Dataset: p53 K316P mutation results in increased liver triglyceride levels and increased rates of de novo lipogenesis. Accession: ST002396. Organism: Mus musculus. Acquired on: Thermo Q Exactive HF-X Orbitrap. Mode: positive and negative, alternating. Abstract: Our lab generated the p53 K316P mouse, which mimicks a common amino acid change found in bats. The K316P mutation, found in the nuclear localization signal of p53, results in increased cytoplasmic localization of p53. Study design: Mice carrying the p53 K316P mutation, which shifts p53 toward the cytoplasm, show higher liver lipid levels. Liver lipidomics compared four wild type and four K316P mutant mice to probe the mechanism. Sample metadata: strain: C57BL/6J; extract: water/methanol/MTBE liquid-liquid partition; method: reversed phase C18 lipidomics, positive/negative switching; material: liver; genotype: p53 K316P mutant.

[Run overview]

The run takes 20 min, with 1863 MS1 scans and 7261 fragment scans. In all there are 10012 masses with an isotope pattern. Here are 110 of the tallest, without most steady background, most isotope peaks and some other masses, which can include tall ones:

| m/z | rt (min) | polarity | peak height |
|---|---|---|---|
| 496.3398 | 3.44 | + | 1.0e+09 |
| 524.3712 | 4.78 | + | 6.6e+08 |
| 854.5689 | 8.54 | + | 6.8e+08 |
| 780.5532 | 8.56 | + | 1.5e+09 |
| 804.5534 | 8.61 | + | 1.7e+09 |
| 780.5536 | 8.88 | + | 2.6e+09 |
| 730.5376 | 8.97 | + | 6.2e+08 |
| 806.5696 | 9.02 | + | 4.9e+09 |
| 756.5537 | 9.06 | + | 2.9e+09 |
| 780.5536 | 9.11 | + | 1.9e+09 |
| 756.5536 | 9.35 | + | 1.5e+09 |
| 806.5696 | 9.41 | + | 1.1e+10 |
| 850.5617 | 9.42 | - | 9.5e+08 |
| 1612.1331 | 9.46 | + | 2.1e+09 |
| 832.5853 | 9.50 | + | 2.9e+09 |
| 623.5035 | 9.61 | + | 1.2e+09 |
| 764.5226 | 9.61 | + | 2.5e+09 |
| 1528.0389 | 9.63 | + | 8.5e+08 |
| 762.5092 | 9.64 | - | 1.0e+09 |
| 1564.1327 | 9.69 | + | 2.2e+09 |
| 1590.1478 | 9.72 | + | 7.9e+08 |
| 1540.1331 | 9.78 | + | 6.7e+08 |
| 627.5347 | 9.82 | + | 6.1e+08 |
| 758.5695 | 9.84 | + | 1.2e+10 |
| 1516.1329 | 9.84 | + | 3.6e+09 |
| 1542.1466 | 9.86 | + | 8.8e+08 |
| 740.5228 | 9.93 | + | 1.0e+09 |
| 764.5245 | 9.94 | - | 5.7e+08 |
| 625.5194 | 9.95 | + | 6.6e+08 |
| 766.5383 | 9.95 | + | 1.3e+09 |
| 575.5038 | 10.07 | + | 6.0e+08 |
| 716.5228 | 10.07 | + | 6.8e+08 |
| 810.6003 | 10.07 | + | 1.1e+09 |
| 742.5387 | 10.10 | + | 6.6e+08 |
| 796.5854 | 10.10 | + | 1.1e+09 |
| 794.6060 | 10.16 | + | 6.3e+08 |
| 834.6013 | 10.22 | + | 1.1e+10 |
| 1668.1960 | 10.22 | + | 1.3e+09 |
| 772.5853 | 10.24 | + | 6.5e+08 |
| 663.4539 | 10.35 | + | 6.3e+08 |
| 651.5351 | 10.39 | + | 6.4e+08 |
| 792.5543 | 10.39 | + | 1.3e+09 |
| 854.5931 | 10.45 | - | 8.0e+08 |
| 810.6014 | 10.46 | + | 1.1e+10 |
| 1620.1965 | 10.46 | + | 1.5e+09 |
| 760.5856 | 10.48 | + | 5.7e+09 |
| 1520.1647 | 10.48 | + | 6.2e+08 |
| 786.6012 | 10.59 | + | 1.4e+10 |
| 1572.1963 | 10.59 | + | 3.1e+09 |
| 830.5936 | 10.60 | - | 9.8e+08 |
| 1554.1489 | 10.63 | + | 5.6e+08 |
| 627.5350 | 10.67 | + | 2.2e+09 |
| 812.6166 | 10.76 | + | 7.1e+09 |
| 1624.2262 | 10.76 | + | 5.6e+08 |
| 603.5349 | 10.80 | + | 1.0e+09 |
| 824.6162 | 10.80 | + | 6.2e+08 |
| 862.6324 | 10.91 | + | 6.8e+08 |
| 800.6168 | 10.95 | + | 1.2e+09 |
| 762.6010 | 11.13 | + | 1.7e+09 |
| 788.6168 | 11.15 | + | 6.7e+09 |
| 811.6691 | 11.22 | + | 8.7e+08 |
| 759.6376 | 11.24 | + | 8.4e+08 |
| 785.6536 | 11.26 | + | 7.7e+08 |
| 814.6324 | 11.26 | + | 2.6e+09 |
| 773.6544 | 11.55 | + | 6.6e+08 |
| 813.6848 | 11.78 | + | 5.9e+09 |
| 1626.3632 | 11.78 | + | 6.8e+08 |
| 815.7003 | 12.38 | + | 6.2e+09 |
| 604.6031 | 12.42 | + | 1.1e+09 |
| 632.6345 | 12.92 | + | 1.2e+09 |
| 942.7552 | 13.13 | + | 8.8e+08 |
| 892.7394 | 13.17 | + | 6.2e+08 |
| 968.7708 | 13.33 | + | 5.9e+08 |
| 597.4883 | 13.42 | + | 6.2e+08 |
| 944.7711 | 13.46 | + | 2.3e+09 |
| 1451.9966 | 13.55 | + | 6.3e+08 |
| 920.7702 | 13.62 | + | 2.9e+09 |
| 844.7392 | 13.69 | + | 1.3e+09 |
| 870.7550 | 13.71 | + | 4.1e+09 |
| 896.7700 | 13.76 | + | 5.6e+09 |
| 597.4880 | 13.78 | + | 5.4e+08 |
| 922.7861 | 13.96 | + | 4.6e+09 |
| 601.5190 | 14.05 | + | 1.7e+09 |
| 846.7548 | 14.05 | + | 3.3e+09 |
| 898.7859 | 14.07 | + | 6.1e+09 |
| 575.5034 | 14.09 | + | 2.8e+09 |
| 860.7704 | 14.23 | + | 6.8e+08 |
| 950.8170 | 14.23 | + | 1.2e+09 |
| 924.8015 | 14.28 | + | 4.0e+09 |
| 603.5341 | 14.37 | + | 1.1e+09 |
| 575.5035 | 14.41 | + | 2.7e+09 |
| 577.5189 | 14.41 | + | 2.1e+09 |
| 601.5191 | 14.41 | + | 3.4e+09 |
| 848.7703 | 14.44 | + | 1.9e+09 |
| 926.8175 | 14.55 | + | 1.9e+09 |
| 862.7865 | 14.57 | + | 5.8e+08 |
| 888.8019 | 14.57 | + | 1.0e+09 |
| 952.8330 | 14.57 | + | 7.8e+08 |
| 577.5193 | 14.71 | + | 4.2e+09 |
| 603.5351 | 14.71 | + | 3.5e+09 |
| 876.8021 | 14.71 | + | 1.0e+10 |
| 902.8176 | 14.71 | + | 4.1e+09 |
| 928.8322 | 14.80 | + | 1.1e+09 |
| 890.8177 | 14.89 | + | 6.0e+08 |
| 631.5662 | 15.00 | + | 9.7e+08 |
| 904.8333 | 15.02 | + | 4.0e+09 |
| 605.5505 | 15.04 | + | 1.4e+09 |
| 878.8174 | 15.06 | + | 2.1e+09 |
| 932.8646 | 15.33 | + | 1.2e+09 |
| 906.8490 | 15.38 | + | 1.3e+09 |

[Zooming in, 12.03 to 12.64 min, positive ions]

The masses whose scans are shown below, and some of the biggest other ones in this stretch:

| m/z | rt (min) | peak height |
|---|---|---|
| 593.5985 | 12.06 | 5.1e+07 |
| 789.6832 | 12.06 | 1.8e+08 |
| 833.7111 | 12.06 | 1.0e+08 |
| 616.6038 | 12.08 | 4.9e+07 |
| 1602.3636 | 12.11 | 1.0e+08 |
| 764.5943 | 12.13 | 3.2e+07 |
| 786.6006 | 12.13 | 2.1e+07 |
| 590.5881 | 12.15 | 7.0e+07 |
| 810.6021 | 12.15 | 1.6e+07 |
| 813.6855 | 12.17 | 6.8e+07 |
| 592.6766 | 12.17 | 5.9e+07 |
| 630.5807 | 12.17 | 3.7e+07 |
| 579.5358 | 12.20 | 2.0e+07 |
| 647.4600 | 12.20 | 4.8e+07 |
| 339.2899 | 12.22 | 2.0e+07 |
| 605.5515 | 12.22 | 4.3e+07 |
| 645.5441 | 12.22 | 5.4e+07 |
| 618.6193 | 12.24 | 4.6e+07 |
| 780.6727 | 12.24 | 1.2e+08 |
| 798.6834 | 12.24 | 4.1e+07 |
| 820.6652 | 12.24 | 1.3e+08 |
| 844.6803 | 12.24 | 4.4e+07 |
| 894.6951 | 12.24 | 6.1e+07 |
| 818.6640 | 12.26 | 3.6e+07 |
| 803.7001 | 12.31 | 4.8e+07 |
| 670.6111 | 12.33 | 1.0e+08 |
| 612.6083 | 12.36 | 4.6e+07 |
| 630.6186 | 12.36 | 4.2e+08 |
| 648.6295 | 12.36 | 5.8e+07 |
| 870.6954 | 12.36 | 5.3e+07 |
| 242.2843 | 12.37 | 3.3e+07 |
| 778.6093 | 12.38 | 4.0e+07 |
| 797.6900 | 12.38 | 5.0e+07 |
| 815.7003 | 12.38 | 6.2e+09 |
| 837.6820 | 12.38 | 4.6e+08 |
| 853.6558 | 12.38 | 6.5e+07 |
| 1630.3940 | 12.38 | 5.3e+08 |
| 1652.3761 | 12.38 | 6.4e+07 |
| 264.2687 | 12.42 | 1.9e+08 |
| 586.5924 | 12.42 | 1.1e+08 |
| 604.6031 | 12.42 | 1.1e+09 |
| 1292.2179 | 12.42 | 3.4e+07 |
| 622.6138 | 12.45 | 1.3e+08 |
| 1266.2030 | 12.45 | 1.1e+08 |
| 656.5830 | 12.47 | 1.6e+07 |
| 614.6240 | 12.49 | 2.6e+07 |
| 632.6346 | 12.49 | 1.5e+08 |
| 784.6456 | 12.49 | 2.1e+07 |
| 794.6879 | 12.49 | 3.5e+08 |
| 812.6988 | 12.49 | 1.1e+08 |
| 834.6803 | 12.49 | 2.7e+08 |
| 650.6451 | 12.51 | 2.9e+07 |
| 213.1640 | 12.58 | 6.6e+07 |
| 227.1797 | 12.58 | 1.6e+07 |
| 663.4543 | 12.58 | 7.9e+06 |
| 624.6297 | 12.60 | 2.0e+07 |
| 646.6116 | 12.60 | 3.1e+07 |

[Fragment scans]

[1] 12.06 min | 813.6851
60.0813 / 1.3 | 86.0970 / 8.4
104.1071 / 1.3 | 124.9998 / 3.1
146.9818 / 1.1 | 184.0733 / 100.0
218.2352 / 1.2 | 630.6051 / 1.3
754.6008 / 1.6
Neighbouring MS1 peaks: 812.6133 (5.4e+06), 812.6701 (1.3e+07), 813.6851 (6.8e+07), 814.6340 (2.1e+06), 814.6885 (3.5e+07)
sphingomyelin; SM 42:2;O2; C47H93N2O6P; [M+H]+. Sum composition; the individual chains are not resolved.
Annotated peaks:
- m/z 86.0970 C5H12N+
- m/z 184.0733 C5H15NO4P+

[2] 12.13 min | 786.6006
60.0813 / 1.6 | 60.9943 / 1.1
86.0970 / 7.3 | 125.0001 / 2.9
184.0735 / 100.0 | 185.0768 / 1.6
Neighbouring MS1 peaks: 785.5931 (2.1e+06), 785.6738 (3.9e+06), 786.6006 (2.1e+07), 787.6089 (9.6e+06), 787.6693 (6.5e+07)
phosphatidylcholine; PC 36:2; C44H84NO8P; [M+H]+.
Annotated peaks:
- m/z 86.0970 C5H12N+
- m/z 184.0735 C5H15NO4P+

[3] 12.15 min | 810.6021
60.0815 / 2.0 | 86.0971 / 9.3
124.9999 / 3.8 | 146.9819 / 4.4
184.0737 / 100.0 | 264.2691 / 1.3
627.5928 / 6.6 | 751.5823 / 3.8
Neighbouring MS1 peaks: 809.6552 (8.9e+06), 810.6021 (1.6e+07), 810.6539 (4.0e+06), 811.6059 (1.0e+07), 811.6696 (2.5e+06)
Ion C46H85NO8P+, likely [M+H]+ of C46H84NO8P; structure open. (p = 0.92). Class: Glycerophospholipids.
Annotated peaks:
- m/z 86.0971 C5H12N+
- m/z 184.0737 C5H15NO4P+
- m/z 627.5928 C39H79O5+

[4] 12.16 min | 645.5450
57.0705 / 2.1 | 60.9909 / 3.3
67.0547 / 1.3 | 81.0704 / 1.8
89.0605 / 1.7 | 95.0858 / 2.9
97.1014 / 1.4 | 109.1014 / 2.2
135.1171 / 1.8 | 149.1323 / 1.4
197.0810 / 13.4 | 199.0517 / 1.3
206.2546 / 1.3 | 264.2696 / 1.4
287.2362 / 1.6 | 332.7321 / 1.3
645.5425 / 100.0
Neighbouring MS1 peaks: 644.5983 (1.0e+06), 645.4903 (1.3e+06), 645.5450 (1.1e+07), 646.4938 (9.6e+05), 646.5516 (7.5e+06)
Low-mass fragments fit 149.1323 C11H17+, 135.1171 C10H15+, 109.1014 C8H13+, 97.1014 C7H13+, 95.0858 C7H11+, 89.0605 C4H9O2+, 81.0704 C6H9+, 67.0547 C5H7+, 57.0705 C4H9+.

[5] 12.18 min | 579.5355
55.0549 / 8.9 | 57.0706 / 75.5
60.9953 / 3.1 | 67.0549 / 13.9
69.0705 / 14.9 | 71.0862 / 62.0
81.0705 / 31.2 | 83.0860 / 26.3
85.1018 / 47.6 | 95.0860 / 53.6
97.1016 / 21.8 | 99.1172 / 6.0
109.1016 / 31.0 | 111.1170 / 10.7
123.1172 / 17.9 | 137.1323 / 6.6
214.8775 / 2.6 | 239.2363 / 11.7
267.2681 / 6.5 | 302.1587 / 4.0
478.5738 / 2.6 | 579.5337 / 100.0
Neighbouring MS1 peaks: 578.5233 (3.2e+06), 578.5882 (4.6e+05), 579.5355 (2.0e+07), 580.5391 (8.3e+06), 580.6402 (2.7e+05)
Ion C37H71O4+, likely [M+H-H2O]+ of C37H72O5; structure open. (p = 0.86). Class: Glycerolipids.
Annotated peaks:
- m/z 55.0549 C4H7+
- m/z 57.0706 C4H9+
- m/z 67.0549 C5H7+
- m/z 69.0705 C5H9+
- m/z 71.0862 C5H11+
- m/z 81.0705 C6H9+
- m/z 83.0860 C6H11+
- m/z 85.1018 C6H13+
- m/z 95.0860 C7H11+
- m/z 97.1016 C7H13+
- m/z 99.1172 C7H15+
- m/z 109.1016 C8H13+
- m/z 111.1170 C8H15+
- m/z 123.1172 C9H15+
- m/z 137.1323 C10H17+
- m/z 267.2681 C18H35O+
- m/z 579.5337 C37H71O4+ precursor

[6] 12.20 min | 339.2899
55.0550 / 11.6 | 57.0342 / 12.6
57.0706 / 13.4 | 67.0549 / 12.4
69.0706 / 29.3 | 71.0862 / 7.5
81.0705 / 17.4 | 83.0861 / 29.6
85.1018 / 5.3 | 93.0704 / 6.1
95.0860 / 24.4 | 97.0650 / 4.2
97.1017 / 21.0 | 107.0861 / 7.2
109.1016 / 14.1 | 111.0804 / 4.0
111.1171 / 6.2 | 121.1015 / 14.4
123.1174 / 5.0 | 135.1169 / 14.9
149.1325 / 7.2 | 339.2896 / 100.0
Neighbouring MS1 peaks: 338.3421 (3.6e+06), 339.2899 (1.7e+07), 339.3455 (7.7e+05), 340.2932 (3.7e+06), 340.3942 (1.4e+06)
The ion is C21H39O3+. (p = 1.00). Class: Glycerolipids. Possibly formed in the source.
Annotated peaks:
- m/z 55.0550 C4H7+
- m/z 57.0342 C3H5O+
- m/z 57.0706 C4H9+
- m/z 67.0549 C5H7+
- m/z 69.0706 C5H9+
- m/z 71.0862 C5H11+
- m/z 81.0705 C6H9+
- m/z 83.0861 C6H11+
- m/z 85.1018 C6H13+
- m/z 93.0704 C7H9+
- m/z 95.0860 C7H11+
- m/z 97.0650 C6H9O+
- m/z 97.1017 C7H13+
- m/z 107.0861 C8H11+
- m/z 109.1016 C8H13+
- m/z 111.0804 C7H11O+
- m/z 111.1171 C8H15+
- m/z 121.1015 C9H13+
- m/z 123.1174 C9H15+
- m/z 135.1169 C10H15+
- m/z 149.1325 C11H17+
- m/z 339.2896 C21H39O3+ precursor

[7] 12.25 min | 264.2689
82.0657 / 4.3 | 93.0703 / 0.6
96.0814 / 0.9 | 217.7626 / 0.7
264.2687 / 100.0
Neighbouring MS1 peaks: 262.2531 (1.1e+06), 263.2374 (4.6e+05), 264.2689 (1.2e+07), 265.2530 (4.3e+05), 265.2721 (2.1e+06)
The ion is C18H34N+. Possibly formed in the source. (p = 0.99).
Annotated peaks:
- m/z 82.0657 C5H8N+
- m/z 93.0703 C7H9+
- m/z 96.0814 C6H10N+
- m/z 264.2687 C18H34N+ precursor

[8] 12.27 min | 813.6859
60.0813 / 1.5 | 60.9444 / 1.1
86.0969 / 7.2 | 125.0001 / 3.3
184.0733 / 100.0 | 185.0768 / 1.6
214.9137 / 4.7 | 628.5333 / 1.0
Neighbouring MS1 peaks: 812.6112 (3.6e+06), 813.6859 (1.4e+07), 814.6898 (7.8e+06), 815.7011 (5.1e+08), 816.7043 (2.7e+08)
Lipid: SM 42:2;O2 (C47H93N2O6P, [M+H]+).
Annotated peaks:
- m/z 86.0969 C5H12N+
- m/z 184.0733 C5H15NO4P+

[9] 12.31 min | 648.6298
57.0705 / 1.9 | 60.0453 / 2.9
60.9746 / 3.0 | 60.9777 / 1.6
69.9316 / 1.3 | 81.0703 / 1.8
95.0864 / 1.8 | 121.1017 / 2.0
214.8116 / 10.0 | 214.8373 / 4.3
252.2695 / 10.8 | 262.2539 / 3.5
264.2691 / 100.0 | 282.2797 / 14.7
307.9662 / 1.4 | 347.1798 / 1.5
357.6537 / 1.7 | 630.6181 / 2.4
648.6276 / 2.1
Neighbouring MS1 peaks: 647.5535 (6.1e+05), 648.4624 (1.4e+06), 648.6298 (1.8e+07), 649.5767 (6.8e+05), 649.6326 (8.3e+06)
The fragments point to ceramide: Cer 18:1;O2/24:1, C42H81NO3, [M+H]+.
Annotated peaks:
- m/z 252.2695 C17H34N+
- m/z 264.2691 C18H34N+
- m/z 282.2797 C18H36NO+
- m/z 648.6276 C42H82NO3+ precursor

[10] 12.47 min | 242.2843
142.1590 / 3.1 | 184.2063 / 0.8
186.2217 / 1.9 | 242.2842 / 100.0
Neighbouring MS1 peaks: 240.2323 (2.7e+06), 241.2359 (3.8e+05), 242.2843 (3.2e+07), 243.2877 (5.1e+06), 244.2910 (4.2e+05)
Likely Tetrabutylammonium, CCCC[N+](CCCC)(CCCC)CCCC or a close isomer (C16H36N, [M]+). (p = 0.88). Class: Organonitrogen compounds.
Annotated peaks:
- m/z 142.1590 C9H20N+
- m/z 184.2063 C12H26N+ (loss of C4H10)
- m/z 186.2217 C12H28N+ (loss of C4H8)
- m/z 242.2842 C16H36N+ precursor
Candidates for C16H36N [M]+, with the chance of each:
- Tetrabutylammonium, CCCC[N+](CCCC)(CCCC)CCCC 0.48
- other 0.52

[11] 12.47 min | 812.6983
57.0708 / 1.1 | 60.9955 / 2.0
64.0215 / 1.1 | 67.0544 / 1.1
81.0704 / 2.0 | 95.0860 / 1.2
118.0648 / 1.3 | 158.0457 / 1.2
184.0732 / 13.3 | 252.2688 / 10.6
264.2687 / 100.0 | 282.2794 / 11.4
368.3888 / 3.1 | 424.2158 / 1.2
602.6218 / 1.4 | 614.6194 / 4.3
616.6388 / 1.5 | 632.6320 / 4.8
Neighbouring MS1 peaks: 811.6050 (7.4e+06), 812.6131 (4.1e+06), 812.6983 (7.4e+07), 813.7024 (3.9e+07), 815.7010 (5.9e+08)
Lipid: HexCer 18:1;O2/24:0 (C48H93NO8, [M+H]+).
Annotated peaks:
- m/z 252.2688 C17H34N+
- m/z 264.2687 C18H34N+
- m/z 282.2794 C18H36NO+

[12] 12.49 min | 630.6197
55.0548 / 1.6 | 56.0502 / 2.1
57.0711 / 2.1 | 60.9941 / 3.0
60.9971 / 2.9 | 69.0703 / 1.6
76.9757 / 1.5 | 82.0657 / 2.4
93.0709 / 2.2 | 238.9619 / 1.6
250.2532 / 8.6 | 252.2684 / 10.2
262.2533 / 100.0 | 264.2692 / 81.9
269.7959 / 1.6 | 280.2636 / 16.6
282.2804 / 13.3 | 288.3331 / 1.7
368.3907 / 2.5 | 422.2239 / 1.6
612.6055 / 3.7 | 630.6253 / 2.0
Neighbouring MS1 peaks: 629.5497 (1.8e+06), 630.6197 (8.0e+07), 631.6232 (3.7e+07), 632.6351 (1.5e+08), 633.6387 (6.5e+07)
Appears at about the same time as scan 9, and together they fit one molecule, C42H81NO3, as [M+H]+ there and [M+H-H2O]+ here. ceramide; Cer 42:2;O2; C42H81NO3; [M+H-H2O]+.
Annotated peaks:
- m/z 250.2532 C17H32N+
- m/z 252.2684 C17H34N+
- m/z 262.2533 C18H32N+
- m/z 264.2692 C18H34N+
- m/z 280.2636 C18H34NO+
- m/z 282.2804 C18H36NO+
- m/z 630.6253 C42H80NO2+ precursor

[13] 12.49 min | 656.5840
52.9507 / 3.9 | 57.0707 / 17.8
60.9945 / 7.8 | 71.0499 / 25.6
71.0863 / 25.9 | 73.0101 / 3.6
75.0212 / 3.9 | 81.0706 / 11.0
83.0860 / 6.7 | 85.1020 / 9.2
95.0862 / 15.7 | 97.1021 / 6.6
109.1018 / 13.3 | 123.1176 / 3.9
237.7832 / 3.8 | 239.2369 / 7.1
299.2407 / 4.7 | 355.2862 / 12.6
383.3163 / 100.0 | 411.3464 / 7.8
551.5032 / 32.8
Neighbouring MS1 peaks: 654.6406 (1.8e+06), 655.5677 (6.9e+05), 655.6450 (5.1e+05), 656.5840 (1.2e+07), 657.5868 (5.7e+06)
Ion C39H78NO6+, likely [M+NH4]+ of C39H74O6; structure open. (p = 0.99). Class: Glycerolipids.
Annotated peaks:
- m/z 57.0707 C4H9+
- m/z 71.0499 C4H7O+
- m/z 71.0863 C5H11+
- m/z 81.0706 C6H9+
- m/z 83.0860 C6H11+
- m/z 85.1020 C6H13+
- m/z 95.0862 C7H11+
- m/z 97.1021 C7H13+
- m/z 109.1018 C8H13+
- m/z 239.2369 C16H31O+
- m/z 355.2862 C21H39O4+
- m/z 383.3163 C23H43O4+
- m/z 551.5032 C35H67O4+

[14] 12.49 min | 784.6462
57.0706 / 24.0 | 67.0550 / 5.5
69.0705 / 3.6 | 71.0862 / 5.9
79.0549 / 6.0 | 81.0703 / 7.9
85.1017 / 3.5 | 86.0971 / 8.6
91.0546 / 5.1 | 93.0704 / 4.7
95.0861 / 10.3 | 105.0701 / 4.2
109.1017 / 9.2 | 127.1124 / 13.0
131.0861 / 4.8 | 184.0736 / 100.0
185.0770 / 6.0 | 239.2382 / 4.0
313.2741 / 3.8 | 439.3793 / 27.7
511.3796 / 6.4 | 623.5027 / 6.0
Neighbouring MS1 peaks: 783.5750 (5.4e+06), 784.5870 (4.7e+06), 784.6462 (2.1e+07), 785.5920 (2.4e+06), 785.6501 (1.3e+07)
Lipid: TG 46:6 (C49H82O6, [M+NH4]+).
Annotated peaks:
- m/z 57.0706 C4H9+
- m/z 67.0550 C5H7+
- m/z 71.0862 C5H11+
- m/z 79.0549 C6H7+
- m/z 81.0703 C6H9+
- m/z 91.0546 C7H7+
- m/z 93.0704 C7H9+
- m/z 95.0861 C7H11+
- m/z 105.0701 C8H9+
- m/z 109.1017 C8H13+
- m/z 127.1124 C8H15O+
- m/z 131.0861 C10H11+
- m/z 439.3793 C27H51O4+
- m/z 511.3796 C33H51O4+

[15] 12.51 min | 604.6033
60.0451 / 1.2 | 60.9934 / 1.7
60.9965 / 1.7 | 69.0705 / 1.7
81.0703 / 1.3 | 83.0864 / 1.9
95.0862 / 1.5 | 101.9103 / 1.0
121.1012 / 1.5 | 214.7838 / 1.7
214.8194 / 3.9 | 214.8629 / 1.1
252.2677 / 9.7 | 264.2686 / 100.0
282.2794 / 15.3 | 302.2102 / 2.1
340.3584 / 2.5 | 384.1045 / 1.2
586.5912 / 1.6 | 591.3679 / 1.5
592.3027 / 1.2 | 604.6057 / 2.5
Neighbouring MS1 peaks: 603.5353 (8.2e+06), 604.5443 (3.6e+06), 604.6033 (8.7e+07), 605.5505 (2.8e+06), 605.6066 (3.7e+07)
Level 3: Cer 18:1;O2/22:0 | C40H79NO3 | [M+H-H2O]+.
Annotated peaks:
- m/z 264.2686 C18H34N+
- m/z 282.2794 C18H36NO+
- m/z 604.6057 C40H78NO2+ precursor

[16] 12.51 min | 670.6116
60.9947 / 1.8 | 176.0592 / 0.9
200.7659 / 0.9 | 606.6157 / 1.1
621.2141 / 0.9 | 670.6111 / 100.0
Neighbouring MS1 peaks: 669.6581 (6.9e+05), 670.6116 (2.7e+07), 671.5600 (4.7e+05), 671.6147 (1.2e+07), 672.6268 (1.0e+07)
This mass peaks at the same time as that of scan 9, and together they fit one molecule, C42H81NO3, as [M+H]+ there and [M+Na]+ here. That would make the ion C42H81NNaO3+.

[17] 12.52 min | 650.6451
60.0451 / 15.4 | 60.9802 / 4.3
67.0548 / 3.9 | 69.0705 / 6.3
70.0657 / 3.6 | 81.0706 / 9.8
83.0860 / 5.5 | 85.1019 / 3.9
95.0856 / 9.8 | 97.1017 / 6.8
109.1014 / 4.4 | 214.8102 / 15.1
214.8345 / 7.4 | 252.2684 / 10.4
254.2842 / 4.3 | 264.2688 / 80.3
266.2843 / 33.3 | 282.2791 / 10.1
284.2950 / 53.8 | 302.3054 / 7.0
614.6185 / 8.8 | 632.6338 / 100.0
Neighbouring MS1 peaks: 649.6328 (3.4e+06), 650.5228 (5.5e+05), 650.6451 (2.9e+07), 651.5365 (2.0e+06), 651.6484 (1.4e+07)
Lipid: Cer 18:1;O2/24:0 (C42H83NO3, [M+H]+). Double-bond positions are not determined.
Annotated peaks:
- m/z 60.0451 C2H6NO+
- m/z 69.0705 C5H9+
- m/z 81.0706 C6H9+
- m/z 83.0860 C6H11+
- m/z 95.0856 C7H11+
- m/z 97.1017 C7H13+
- m/z 109.1014 C8H13+
- m/z 252.2684 C17H34N+
- m/z 254.2842 C17H36N+
- m/z 264.2688 C18H34N+
- m/z 266.2843 C18H36N+
- m/z 282.2791 C18H36NO+
- m/z 284.2950 C18H38NO+
- m/z 302.3054 C18H40NO2+
- m/z 632.6338 C42H82NO2+ (loss of H2O)

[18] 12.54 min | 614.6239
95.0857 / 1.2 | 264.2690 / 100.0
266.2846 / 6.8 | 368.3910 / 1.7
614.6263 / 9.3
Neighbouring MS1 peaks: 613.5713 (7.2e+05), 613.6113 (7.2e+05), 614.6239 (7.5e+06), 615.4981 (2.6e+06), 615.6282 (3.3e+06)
Appears at about the same time as scan 17, and together they fit one molecule, C42H83NO3, as [M+H]+ there and [M+H-2H2O]+ here. Likely the lipid Cer 42:1;O2 (C42H83NO3, [M+H-2H2O]+). (p = 0.88).
Annotated peaks:
- m/z 264.2690 C18H34N+
- m/z 266.2846 C18H36N+
- m/z 614.6263 C42H80NO+ precursor

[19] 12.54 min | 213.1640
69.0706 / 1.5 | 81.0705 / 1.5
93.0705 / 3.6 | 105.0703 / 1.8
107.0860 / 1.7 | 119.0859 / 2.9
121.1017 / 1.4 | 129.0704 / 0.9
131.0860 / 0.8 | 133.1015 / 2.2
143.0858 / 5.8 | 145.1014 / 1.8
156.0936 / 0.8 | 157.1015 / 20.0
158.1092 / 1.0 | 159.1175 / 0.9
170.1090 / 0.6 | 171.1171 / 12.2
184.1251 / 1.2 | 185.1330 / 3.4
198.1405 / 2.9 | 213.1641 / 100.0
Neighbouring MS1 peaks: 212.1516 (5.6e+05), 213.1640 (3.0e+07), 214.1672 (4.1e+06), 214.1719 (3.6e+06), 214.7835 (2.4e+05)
The ion is C16H21+. (p = 1.00).
Annotated peaks:
- m/z 69.0706 C5H9+
- m/z 81.0705 C6H9+
- m/z 93.0705 C7H9+
- m/z 105.0703 C8H9+
- m/z 107.0860 C8H11+
- m/z 119.0859 C9H11+ (loss of C7H10)
- m/z 121.1017 C9H13+ (loss of C7H8)
- m/z 129.0704 C10H9+ (loss of C6H12)
- m/z 133.1015 C10H13+ (loss of C6H8)
- m/z 143.0858 C11H11+ (loss of C5H10)
- m/z 145.1014 C11H13+ (loss of C5H8)
- m/z 157.1015 C12H13+ (loss of C4H8)
- m/z 159.1175 C12H15+ (loss of C4H6)
- m/z 171.1171 C13H15+ (loss of C3H6)
- m/z 185.1330 C14H17+ (loss of C2H4)
- m/z 198.1405 C15H18+•
- m/z 213.1641 C16H21+ precursor

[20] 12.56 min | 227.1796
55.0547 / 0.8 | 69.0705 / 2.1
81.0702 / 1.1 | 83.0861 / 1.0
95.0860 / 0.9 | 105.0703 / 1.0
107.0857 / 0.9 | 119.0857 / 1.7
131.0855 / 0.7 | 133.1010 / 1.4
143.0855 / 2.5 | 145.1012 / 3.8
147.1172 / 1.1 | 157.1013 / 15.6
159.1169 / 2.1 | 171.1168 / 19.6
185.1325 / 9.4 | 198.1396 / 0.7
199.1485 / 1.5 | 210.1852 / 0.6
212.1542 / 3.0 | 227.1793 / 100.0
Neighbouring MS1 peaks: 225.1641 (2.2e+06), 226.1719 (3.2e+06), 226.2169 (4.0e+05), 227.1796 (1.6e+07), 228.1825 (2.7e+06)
The ion is C17H23+. (p = 1.00).
Annotated peaks:
- m/z 69.0705 C5H9+
- m/z 81.0702 C6H9+
- m/z 83.0861 C6H11+
- m/z 95.0860 C7H11+
- m/z 105.0703 C8H9+
- m/z 107.0857 C8H11+
- m/z 119.0857 C9H11+
- m/z 133.1010 C10H13+ (loss of C7H10)
- m/z 143.0855 C11H11+ (loss of C6H12)
- m/z 145.1012 C11H13+ (loss of C6H10)
- m/z 147.1172 C11H15+ (loss of C6H8)
- m/z 157.1013 C12H13+ (loss of C5H10)
- m/z 159.1169 C12H15+ (loss of C5H8)
- m/z 171.1168 C13H15+ (loss of C4H8)
- m/z 185.1325 C14H17+ (loss of C3H6)
- m/z 199.1485 C15H19+ (loss of C2H4)
- m/z 227.1793 C17H23+ precursor
Candidates for C17H24O [M+H-H2O]+, with the chance of each:
- 1,1,4a,6-tetramethyl-3,4,9,9a-tetrahydro-2H-fluoren-9-ol, Cc1ccc2c(c1)C1(C)CCCC(C)(C)C1C2O 0.24
- 1,4a,7-trimethyl-2,3,4,9,10,10a-hexahydrophenanthren-1-ol, Cc1ccc2c(c1)CCC1C(C)(O)CCCC21C 0.04
- 1,4a,6-trimethyl-2,3,4,9,10,10a-hexahydrophenanthren-1-ol, Cc1ccc2c(c1)C1(C)CCCC(C)(O)C1CC2 0.04
- Cc1ccc2c(c1)CCC(C)(O)CCC1(C)CC21 0.03
- 1,1,4a,9-tetramethyl-2,3,4,9a-tetrahydrofluoren-9-ol, CC1(C)CCCC2(C)c3ccccc3C(C)(O)C12 0.03
- other 0.62

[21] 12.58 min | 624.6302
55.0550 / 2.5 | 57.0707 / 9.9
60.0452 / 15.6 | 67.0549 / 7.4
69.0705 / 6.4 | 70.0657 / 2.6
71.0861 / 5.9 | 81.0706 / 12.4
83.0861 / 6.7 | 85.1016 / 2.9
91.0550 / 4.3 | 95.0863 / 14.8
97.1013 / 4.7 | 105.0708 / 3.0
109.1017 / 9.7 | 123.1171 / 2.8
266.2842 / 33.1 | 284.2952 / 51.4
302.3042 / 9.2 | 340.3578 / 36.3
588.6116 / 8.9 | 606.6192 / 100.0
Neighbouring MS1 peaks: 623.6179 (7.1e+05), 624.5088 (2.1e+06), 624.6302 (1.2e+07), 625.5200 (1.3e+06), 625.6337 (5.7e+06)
[M+H]+ of C40H81NO3. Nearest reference: Cer 40:0;O2; the fit is partial. Belongs to ceramide.
Annotated peaks:
- m/z 95.0863 C7H11+
- m/z 97.1013 C7H13+
- m/z 109.1017 C8H13+
- m/z 123.1171 C9H15+
- m/z 266.2842 C18H36N+
- m/z 284.2952 C18H38NO+
- m/z 340.3578 C22H46NO+
- m/z 588.6116 C40H78NO+ (loss of 2 H2O)
- m/z 606.6192 C40H80NO2+ (loss of H2O)

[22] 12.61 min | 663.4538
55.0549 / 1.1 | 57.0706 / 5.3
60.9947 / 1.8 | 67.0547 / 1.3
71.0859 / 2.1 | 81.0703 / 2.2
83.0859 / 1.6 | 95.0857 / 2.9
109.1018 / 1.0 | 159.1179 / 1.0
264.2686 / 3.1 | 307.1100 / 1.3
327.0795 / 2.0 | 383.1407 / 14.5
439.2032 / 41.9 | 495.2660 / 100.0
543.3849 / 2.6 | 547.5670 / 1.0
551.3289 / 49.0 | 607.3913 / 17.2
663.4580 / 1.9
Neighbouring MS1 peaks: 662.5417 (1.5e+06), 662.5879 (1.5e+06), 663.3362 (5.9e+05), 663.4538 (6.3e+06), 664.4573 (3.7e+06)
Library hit: Tris(2,4-di-tert-butylphenyl)phosphate; C42H63O4P; [M+H]+; c1(C(C)(C)C)cc(C(C)(C)C)ccc1OP(=O)(Oc1ccc(C(C)(C)C)cc1C(C)(C)C)Oc1ccc(C(C)(C)C)cc1C(C)(C)C. (Organic acids and derivatives > Organic phosphoric acids and derivatives).
Annotated peaks:
- m/z 383.1407 C22H24O4P+
- m/z 439.2032 C26H32O4P+
- m/z 495.2660 C30H40O4P+
- m/z 551.3289 C34H48O4P+
- m/z 607.3913 C38H56O4P+ (loss of C4H8)
- m/z 663.4580 C42H64O4P+ precursor

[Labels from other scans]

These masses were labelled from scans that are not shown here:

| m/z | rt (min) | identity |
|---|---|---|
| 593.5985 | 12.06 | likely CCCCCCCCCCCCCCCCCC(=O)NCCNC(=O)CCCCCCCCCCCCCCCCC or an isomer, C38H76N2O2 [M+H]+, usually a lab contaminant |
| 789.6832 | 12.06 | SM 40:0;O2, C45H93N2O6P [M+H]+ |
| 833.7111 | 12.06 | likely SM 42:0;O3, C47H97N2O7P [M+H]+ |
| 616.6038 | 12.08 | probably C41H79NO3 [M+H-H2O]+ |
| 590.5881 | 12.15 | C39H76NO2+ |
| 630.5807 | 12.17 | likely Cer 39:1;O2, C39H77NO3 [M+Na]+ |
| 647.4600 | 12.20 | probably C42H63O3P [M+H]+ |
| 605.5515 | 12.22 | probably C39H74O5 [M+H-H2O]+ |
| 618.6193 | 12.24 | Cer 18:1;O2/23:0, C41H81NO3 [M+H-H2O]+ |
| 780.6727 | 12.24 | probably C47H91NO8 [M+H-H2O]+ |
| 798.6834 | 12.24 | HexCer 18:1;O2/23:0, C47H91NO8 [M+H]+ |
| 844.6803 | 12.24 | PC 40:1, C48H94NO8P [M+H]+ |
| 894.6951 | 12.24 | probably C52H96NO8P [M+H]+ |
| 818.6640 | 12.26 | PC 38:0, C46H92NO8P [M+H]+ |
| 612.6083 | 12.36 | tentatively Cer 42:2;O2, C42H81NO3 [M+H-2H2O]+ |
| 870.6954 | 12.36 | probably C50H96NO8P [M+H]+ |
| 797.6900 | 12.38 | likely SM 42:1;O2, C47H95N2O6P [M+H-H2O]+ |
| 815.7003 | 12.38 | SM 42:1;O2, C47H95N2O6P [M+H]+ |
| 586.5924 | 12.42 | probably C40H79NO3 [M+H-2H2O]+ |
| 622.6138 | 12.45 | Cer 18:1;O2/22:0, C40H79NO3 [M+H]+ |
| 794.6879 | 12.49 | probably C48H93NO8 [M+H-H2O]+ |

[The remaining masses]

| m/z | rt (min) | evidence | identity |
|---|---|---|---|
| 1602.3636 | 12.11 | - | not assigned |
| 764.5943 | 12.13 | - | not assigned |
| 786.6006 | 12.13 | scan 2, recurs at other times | PC 36:2, C44H84NO8P [M+H]+ (perhaps background, or a peak's tail) |
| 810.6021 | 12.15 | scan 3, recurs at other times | probably C46H84NO8P [M+H]+ (perhaps background, or a peak's tail) |
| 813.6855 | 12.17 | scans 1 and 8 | SM 42:2;O2, C47H93N2O6P [M+H]+ |
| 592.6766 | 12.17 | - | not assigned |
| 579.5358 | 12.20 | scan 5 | probably C37H72O5 [M+H-H2O]+ |
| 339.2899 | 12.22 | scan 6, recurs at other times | C21H39O3+ (perhaps background, or a peak's tail) |
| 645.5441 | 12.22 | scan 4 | not assigned |
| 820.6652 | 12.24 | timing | probably [M+Na]+ of the molecule that gives 798.6834 (HexCer 18:1;O2/23:0) |
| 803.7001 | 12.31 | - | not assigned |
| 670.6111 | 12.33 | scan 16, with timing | probably [M+Na]+ of the molecule that gives 648.6295 (Cer 18:1;O2/24:1) |
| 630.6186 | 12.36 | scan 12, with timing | probably [M+H-H2O]+ of the molecule that gives 648.6295 (Cer 18:1;O2/24:1) |
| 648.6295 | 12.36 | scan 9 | Cer 18:1;O2/24:1, C42H81NO3 [M+H]+ |
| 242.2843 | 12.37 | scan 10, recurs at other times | likely Tetrabutylammonium or an isomer, C16H36N [M]+, usually a lab contaminant (perhaps background, or a peak's tail) |
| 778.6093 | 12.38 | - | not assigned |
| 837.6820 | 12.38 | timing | probably [M+Na]+ of the molecule that gives 815.7003 (SM 42:1;O2) |
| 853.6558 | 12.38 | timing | probably [M+K]+ of the molecule that gives 815.7003 (SM 42:1;O2) |
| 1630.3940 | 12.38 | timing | probably [2M+H]+ of the molecule that gives 815.7003 (SM 42:1;O2) |
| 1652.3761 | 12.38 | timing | probably [2M+Na]+ of the molecule that gives 815.7003 (SM 42:1;O2) |
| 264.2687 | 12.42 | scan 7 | C18H34N+ |
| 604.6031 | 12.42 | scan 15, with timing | probably [M+H-H2O]+ of the molecule that gives 622.6138 (Cer 18:1;O2/22:0) |
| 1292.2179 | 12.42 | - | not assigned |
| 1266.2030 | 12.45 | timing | probably [2M+Na]+ of the molecule that gives 622.6138 (Cer 18:1;O2/22:0) |
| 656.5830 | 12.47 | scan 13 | probably C39H74O6 [M+NH4]+ |
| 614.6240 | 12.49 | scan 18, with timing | probably [M+H-2H2O]+ of the molecule that gives 650.6451 (Cer 18:1;O2/24:0) |
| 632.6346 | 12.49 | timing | probably [M+H-H2O]+ of the molecule that gives 650.6451 (Cer 18:1;O2/24:0) |
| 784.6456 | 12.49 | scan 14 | TG 46:6, C49H82O6 [M+NH4]+ |
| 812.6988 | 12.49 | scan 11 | HexCer 18:1;O2/24:0, C48H93NO8 [M+H]+ |
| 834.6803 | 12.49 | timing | probably [M+Na]+ of the molecule that gives 812.6988 (HexCer 18:1;O2/24:0) |
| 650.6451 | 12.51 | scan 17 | Cer 18:1;O2/24:0, C42H83NO3 [M+H]+ |
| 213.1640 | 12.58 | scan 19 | C16H21+ |
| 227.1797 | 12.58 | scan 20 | C17H23+ |
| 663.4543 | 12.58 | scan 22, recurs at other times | putatively Tris(2,4-di-tert-butylphenyl)phosphate, C42H63O4P [M+H]+, usually a lab contaminant (perhaps background, or a peak's tail) |
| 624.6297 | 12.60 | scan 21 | tentatively Cer 40:0;O2 or an isomer, C40H81NO3 [M+H]+ |
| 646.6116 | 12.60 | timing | probably [M+Na]+ of the molecule that gives 624.6297 (tentatively Cer 40:0;O2 or an isomer) |

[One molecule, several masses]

- At 12.24 min, 2 masses probably come from one molecule, HexCer 18:1;O2/23:0 (C47H91NO8): 798.6834 [M+H]+ and 820.6652 [M+Na]+.
- At 12.36 min, 3 masses probably come from one molecule, Cer 18:1;O2/24:1 (C42H81NO3): 648.6295 [M+H]+, 670.6111 [M+Na]+ and 630.6186 [M+H-H2O]+.
- At 12.38 min, 5 masses probably come from one molecule, SM 42:1;O2 (C47H95N2O6P): 815.7003 [M+H]+, 837.6820 [M+Na]+, 853.6558 [M+K]+, 1630.3940 [2M+H]+ and 1652.3761 [2M+Na]+.
- At 12.45 min, 3 masses probably come from one molecule, Cer 18:1;O2/22:0 (C40H79NO3): 622.6138 [M+H]+, 604.6031 [M+H-H2O]+ and 1266.2030 [2M+Na]+.
- At 12.49 min, 2 masses probably come from one molecule, HexCer 18:1;O2/24:0 (C48H93NO8): 812.6988 [M+H]+ and 834.6803 [M+Na]+.
- At 12.51 min, 3 masses probably come from one molecule, Cer 18:1;O2/24:0 (C42H83NO3): 650.6451 [M+H]+, 632.6346 [M+H-H2O]+ and 614.6240 [M+H-2H2O]+.
- At 12.60 min, 2 masses probably come from one molecule, tentatively Cer 40:0;O2 or an isomer (C40H81NO3): 624.6297 [M+H]+ and 646.6116 [M+Na]+.